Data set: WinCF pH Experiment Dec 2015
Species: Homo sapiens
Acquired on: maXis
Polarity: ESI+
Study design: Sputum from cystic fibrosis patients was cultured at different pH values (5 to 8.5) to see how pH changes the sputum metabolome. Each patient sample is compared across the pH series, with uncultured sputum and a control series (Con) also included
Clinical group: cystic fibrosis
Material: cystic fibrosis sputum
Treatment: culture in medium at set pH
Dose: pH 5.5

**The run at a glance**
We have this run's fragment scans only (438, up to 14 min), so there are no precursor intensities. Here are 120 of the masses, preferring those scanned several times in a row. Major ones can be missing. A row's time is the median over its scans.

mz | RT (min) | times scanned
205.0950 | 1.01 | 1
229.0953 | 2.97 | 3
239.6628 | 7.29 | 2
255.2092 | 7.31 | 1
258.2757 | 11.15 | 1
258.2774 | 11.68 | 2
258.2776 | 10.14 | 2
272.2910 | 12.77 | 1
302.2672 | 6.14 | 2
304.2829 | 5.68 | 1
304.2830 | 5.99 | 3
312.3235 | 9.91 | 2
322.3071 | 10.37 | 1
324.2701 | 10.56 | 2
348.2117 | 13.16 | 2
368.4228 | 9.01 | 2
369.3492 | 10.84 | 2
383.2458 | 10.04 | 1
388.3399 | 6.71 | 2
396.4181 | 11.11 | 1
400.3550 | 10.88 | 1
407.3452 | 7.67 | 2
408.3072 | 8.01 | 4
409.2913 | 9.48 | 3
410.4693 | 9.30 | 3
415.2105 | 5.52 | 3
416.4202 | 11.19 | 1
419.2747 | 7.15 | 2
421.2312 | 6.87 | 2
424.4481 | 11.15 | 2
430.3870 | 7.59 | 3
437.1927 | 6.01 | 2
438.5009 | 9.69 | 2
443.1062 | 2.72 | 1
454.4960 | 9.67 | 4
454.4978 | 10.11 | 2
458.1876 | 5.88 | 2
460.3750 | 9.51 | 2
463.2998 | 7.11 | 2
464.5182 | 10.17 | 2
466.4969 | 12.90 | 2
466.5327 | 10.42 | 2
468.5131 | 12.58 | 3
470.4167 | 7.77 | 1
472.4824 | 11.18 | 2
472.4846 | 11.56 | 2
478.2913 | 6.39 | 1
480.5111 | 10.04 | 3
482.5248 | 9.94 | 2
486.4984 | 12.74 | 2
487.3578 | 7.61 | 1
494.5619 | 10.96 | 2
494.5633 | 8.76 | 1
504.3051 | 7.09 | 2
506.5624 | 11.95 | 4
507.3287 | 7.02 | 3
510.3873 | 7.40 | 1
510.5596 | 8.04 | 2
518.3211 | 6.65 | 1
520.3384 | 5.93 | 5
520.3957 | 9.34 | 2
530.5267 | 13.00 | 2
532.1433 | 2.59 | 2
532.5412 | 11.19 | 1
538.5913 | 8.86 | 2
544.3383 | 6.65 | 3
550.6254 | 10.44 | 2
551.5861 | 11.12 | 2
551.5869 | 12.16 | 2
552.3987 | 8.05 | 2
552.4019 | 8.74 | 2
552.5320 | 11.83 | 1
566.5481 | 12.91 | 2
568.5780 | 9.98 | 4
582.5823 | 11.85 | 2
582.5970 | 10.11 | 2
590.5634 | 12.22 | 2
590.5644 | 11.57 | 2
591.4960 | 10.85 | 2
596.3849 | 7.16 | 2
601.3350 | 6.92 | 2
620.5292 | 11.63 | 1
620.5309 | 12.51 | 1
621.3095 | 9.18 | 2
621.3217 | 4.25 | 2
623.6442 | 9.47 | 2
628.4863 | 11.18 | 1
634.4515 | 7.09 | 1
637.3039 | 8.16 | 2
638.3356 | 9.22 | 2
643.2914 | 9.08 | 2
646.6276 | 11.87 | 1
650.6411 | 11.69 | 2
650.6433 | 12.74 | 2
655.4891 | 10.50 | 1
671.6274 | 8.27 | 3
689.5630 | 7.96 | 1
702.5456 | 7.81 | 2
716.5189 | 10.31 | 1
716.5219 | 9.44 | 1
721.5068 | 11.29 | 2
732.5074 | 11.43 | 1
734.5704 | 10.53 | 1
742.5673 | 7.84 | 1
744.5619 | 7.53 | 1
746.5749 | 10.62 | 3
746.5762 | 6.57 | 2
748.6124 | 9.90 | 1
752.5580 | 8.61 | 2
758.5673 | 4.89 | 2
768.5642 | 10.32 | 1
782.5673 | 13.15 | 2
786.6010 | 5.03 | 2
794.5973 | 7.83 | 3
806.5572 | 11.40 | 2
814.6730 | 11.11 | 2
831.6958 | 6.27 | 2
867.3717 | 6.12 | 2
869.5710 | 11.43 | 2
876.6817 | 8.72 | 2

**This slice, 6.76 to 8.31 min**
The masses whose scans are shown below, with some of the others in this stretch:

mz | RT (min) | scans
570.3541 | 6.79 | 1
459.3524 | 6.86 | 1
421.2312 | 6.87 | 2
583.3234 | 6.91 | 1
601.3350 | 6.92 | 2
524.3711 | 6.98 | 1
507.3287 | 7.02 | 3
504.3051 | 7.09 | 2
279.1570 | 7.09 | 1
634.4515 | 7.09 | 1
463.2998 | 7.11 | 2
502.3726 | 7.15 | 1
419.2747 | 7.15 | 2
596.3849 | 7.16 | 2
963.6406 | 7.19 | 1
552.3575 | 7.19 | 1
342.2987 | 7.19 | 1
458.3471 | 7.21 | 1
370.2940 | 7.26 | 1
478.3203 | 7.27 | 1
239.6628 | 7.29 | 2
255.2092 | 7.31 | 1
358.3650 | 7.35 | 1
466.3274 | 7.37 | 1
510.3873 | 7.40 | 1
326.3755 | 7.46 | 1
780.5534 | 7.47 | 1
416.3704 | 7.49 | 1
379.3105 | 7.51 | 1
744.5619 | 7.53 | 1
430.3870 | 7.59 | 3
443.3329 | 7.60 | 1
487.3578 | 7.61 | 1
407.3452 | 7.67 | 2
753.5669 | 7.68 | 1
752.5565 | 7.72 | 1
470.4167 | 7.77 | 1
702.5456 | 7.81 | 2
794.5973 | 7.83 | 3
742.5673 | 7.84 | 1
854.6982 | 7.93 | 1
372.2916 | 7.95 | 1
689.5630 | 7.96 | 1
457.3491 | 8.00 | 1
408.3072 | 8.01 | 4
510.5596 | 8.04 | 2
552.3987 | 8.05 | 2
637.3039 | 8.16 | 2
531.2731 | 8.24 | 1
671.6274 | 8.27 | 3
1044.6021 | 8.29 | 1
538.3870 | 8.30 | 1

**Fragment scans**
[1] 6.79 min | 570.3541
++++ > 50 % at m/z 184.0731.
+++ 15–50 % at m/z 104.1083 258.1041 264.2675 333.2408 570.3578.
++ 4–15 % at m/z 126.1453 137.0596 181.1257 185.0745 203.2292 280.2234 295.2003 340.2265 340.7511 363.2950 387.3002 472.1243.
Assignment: A weak lead: LPC 22:5, C30H52NO7P, [M+H]+.

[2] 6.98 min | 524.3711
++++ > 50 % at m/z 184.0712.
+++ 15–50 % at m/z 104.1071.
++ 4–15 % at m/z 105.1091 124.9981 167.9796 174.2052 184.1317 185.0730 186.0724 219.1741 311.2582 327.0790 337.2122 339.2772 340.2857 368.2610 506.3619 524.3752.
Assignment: Lipid: LPC 18:0 (C26H54NO7P, [M+H]+). The spectrum gives chain length, not branching or attachment site.
Peak formulas, by exact mass:
524.3752 precursor
506.3619 C26H53NO6P+
340.2857 C20H38NO3+
337.2122 C16H34O5P+
311.2582 C19H35O3+
219.1741 C15H23O+
184.1317 C10H18NO2+
104.1071 C5H14NO+

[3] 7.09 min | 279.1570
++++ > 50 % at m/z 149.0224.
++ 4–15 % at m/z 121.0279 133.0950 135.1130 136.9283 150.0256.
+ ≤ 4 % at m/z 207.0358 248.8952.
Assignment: C16H23O4+; most likely C16H22O4 as [M+H]+. No structure assigned. (p = 0.93). Likely class: Benzene and substituted derivatives.
Peak formulas, by exact mass:
149.0224 C8H5O3+
121.0279 C7H5O2+
Chance of each structure for C16H22O4 [M+H]+:
0.25 Dibutyl phthalate, CCCCOC(=O)c1ccccc1C(=O)OCCCC
0.03 Diisobutyl phthalate, CC(C)COC(=O)c1ccccc1C(=O)OCC(C)C
0.72 other

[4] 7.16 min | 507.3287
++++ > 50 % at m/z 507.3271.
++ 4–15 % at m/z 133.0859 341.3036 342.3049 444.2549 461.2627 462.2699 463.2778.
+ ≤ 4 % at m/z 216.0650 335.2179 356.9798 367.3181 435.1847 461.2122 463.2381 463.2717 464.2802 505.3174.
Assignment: Neutral losses: C2H7N to 462.2699. Small ions: 133.0859 C6H13O3+.

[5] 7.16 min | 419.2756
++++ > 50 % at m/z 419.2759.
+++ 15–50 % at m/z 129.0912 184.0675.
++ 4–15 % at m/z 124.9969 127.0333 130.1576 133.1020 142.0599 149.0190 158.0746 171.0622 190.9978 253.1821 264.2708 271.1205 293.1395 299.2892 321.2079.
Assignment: Best ion formula, uncertain: C25H39O5+. This scan alone may not settle the call.

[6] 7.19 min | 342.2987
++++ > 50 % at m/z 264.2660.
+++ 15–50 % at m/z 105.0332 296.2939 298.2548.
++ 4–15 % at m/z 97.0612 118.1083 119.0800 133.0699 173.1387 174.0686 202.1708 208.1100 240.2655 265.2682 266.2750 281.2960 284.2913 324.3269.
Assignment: The ion is C20H40NO3+. (p = 0.91).
Peak formulas, by exact mass:
296.2939 C19H38NO+
264.2660 C18H34N+
105.0332 C7H5O+

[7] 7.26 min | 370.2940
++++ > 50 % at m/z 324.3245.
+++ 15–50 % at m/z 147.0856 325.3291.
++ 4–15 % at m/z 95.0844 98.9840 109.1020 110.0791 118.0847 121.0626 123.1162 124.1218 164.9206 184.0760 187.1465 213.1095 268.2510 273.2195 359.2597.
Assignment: Best ion formula, uncertain: C21H40NO4+. The call may need more than this one scan. Much of the strong signal is not assigned to this ion.

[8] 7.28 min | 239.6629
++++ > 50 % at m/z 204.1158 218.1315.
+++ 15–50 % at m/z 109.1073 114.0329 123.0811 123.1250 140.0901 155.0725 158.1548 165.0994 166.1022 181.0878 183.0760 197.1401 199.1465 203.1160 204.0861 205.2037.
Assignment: Unassigned.

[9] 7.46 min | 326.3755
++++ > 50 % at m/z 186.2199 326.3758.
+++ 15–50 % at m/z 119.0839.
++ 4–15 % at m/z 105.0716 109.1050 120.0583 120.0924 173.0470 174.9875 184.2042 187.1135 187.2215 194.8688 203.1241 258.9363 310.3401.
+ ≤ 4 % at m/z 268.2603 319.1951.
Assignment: Tentatively Didecyl-dimethylammonium, CCCCCCCCCC[N+](C)(C)CCCCCCCCCC or a related isomer (C22H48N, [M]+). (p = 0.57). Likely class: Organonitrogen compounds.
Peak formulas, by exact mass:
326.3758 precursor
186.2199 C12H28N+
184.2042 C12H26N+

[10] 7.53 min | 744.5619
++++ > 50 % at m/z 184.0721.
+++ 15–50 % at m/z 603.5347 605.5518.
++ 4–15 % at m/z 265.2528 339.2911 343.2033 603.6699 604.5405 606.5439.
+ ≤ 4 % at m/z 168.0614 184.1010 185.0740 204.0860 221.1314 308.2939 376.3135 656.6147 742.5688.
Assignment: A weak lead: SM 35:4;O3, C40H75N2O7P, [M+NH4]+. This scan alone may not settle the call. (p = 0.59).
Peak formulas, by exact mass:
265.2528 C18H33O+

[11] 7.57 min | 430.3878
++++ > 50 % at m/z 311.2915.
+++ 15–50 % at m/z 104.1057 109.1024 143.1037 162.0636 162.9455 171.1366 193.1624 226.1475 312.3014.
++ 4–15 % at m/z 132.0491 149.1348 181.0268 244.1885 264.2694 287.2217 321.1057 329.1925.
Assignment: Best ion formula, uncertain: C25H52NO4+. This scan alone may not settle the call. Much of the strong signal is not assigned to this ion.

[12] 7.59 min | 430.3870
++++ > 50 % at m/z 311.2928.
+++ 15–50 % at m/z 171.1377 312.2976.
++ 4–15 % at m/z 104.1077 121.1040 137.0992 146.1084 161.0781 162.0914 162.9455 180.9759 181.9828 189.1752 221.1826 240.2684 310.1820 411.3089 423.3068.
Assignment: Best ion formula, uncertain: C25H52NO4+. (p = 0.83).
Peak formulas, by exact mass:
311.2928 C20H39O2+
240.2684 C16H34N+
171.1377 C10H19O2+
146.1084 C11H14+•
104.1077 C5H14NO+

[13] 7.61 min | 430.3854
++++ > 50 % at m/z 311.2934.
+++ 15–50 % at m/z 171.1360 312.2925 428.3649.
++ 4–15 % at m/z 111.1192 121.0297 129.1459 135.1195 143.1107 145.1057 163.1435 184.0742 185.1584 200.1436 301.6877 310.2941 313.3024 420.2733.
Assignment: Best ion formula, uncertain: C25H52NO4+.

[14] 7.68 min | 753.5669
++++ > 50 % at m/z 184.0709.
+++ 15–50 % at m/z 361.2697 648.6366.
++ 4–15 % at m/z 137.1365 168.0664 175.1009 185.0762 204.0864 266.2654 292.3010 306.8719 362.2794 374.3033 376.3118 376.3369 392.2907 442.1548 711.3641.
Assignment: Not annotated.

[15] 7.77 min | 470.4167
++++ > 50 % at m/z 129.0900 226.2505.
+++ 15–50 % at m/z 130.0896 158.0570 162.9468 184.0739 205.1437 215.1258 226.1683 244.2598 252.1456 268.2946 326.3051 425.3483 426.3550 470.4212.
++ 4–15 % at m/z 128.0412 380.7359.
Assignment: Best ion formula, uncertain: C28H56NO4+.

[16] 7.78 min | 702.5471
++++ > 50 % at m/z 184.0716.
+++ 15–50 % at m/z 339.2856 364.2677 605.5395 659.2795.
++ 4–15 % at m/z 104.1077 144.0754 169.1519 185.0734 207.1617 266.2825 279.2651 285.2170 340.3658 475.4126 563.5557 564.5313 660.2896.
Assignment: Small ions: 144.0754 C5H10N3O2+, 104.1077 C5H14NO+.

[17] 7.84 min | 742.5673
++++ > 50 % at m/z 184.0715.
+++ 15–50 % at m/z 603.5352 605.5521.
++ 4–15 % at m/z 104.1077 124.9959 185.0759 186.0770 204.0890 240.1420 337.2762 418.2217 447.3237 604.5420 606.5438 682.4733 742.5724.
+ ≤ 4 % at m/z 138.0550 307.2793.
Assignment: [M+H]+ of PC O-34:3, C42H80NO7P (rule-based lipid annotation). Sum composition; the individual chains are not resolved.
Peak formulas, by exact mass:
742.5724 precursor
606.5438 C38H72NO4+
605.5521 C39H73O4+
604.5420 C35H75NO4P+
603.5352 C39H71O4+
447.3237 C24H48O5P+
104.1077 C5H14NO+

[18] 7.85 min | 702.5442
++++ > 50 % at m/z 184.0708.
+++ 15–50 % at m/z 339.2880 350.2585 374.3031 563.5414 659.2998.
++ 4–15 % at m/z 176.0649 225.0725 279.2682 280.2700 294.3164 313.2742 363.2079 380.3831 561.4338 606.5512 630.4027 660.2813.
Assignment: Best ion formula, uncertain: C39H77NO7P+. This scan alone may not settle the call.

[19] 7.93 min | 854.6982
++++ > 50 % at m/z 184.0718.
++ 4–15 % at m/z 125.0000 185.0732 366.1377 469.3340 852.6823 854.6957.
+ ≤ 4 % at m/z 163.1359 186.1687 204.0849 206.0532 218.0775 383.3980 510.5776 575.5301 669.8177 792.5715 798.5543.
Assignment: Best ion formula, uncertain: C50H97NO7P+. This scan alone may not settle the call. (p = 0.65).
Peak formulas, by exact mass:
854.6957 precursor
125.0000 C2H6O4P+

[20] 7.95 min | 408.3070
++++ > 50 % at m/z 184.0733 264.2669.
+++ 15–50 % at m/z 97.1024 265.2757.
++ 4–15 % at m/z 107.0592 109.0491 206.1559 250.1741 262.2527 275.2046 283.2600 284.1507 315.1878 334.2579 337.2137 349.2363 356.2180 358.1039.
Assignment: Candidate ion formulas, none certain: C24H42NO4+ 0.19. Neutral losses: C3H9N to 349.2363.

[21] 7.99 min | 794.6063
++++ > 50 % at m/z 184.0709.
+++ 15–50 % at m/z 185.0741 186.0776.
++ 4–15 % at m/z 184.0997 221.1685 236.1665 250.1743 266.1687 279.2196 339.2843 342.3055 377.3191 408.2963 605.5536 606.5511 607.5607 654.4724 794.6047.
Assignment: Best ion formula, uncertain: C46H85NO7P+. This scan alone may not settle the call.

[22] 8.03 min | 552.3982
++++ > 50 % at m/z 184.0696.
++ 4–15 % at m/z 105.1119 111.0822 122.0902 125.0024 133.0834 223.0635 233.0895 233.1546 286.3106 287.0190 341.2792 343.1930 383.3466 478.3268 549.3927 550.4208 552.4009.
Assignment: C28H59NO7P+; most likely C28H58NO7P as [M+H]+. No structure assigned.

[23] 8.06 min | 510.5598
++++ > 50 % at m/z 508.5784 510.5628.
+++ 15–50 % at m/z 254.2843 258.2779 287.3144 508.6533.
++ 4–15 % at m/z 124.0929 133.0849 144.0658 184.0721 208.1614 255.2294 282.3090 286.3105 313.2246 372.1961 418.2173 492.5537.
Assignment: Best ion formula, uncertain: C34H72NO+. This scan alone may not settle the call. Much of the strong signal is not assigned to this ion.

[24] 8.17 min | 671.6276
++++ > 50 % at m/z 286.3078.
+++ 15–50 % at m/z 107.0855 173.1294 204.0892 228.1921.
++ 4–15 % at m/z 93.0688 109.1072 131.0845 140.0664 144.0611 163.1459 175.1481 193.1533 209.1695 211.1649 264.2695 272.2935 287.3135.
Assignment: Candidate ion formulas, none certain: C40H83N2O5+ 0.10. Small ions: 131.0845 C10H11+, 107.0855 C8H11+.

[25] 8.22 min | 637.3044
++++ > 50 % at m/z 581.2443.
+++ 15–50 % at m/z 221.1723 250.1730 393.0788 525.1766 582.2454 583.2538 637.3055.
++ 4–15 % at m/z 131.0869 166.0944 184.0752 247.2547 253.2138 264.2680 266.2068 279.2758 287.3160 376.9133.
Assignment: Neutral losses: C4H8 to 581.2443.

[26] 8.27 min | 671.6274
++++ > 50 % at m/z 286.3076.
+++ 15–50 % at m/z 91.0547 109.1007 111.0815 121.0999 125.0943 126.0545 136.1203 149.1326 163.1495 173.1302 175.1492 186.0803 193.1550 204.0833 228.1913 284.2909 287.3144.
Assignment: Small ions: 149.1326 C11H17+, 109.1007 C8H13+, 91.0547 C7H7+.

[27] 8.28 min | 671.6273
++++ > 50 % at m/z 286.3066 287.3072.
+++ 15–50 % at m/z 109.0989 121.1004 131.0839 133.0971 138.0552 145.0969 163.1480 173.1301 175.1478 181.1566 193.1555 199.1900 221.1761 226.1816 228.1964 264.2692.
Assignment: Small ions: 163.1480 C12H19+, 138.0552 C7H8NO2+, 121.1004 C9H13+.

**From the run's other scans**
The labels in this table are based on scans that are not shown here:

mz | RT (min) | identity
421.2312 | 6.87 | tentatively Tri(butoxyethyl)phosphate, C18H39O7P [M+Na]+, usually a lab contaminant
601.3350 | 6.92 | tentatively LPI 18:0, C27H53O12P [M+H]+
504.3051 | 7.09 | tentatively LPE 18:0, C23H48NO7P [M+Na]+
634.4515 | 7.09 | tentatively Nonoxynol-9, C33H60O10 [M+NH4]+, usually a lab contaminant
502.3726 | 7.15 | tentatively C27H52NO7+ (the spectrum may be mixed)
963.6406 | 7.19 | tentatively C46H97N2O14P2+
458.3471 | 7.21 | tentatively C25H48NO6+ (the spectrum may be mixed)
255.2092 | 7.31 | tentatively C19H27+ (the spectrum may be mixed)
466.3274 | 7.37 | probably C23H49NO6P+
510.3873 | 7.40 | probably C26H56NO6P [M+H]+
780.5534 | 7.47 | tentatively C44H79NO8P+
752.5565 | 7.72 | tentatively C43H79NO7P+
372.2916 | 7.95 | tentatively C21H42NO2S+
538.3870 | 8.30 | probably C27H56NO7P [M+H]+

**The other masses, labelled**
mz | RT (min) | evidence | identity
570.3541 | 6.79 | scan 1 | tentatively LPC 22:5, C30H52NO7P [M+H]+
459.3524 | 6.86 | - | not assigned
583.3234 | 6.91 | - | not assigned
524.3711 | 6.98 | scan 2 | LPC 18:0, C26H54NO7P [M+H]+
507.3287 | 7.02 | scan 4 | not assigned
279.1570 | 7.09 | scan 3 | probably C16H22O4 [M+H]+
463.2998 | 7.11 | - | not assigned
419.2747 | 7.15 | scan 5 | tentatively C25H39O5+
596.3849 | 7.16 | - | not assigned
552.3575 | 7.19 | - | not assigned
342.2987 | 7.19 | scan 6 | C20H40NO3+
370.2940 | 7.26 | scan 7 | tentatively C21H40NO4+ (the spectrum may be mixed)
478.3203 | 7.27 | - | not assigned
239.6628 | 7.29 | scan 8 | not assigned
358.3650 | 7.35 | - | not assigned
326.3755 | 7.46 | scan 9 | tentatively Didecyl-dimethylammonium or an isomer, C22H48N [M]+, usually a lab contaminant
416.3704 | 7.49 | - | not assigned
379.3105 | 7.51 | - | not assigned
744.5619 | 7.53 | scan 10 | tentatively SM 35:4;O3, C40H75N2O7P [M+NH4]+
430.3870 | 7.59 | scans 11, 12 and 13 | tentatively C25H52NO4+ (the spectrum may be mixed)
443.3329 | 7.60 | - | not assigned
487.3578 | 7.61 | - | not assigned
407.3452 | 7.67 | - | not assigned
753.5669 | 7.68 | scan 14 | not assigned
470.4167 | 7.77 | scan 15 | tentatively C28H56NO4+
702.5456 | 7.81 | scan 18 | tentatively C39H77NO7P+
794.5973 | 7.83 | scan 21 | tentatively C46H85NO7P+
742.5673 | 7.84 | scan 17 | PC O-34:3, C42H80NO7P [M+H]+
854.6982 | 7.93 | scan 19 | tentatively C50H97NO7P+
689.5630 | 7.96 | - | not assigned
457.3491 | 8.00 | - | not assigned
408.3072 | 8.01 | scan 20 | not assigned
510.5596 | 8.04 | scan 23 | tentatively C34H72NO+ (the spectrum may be mixed)
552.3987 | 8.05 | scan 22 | probably C28H58NO7P [M+H]+
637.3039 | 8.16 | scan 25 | not assigned
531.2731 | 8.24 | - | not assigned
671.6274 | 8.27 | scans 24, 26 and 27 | not assigned
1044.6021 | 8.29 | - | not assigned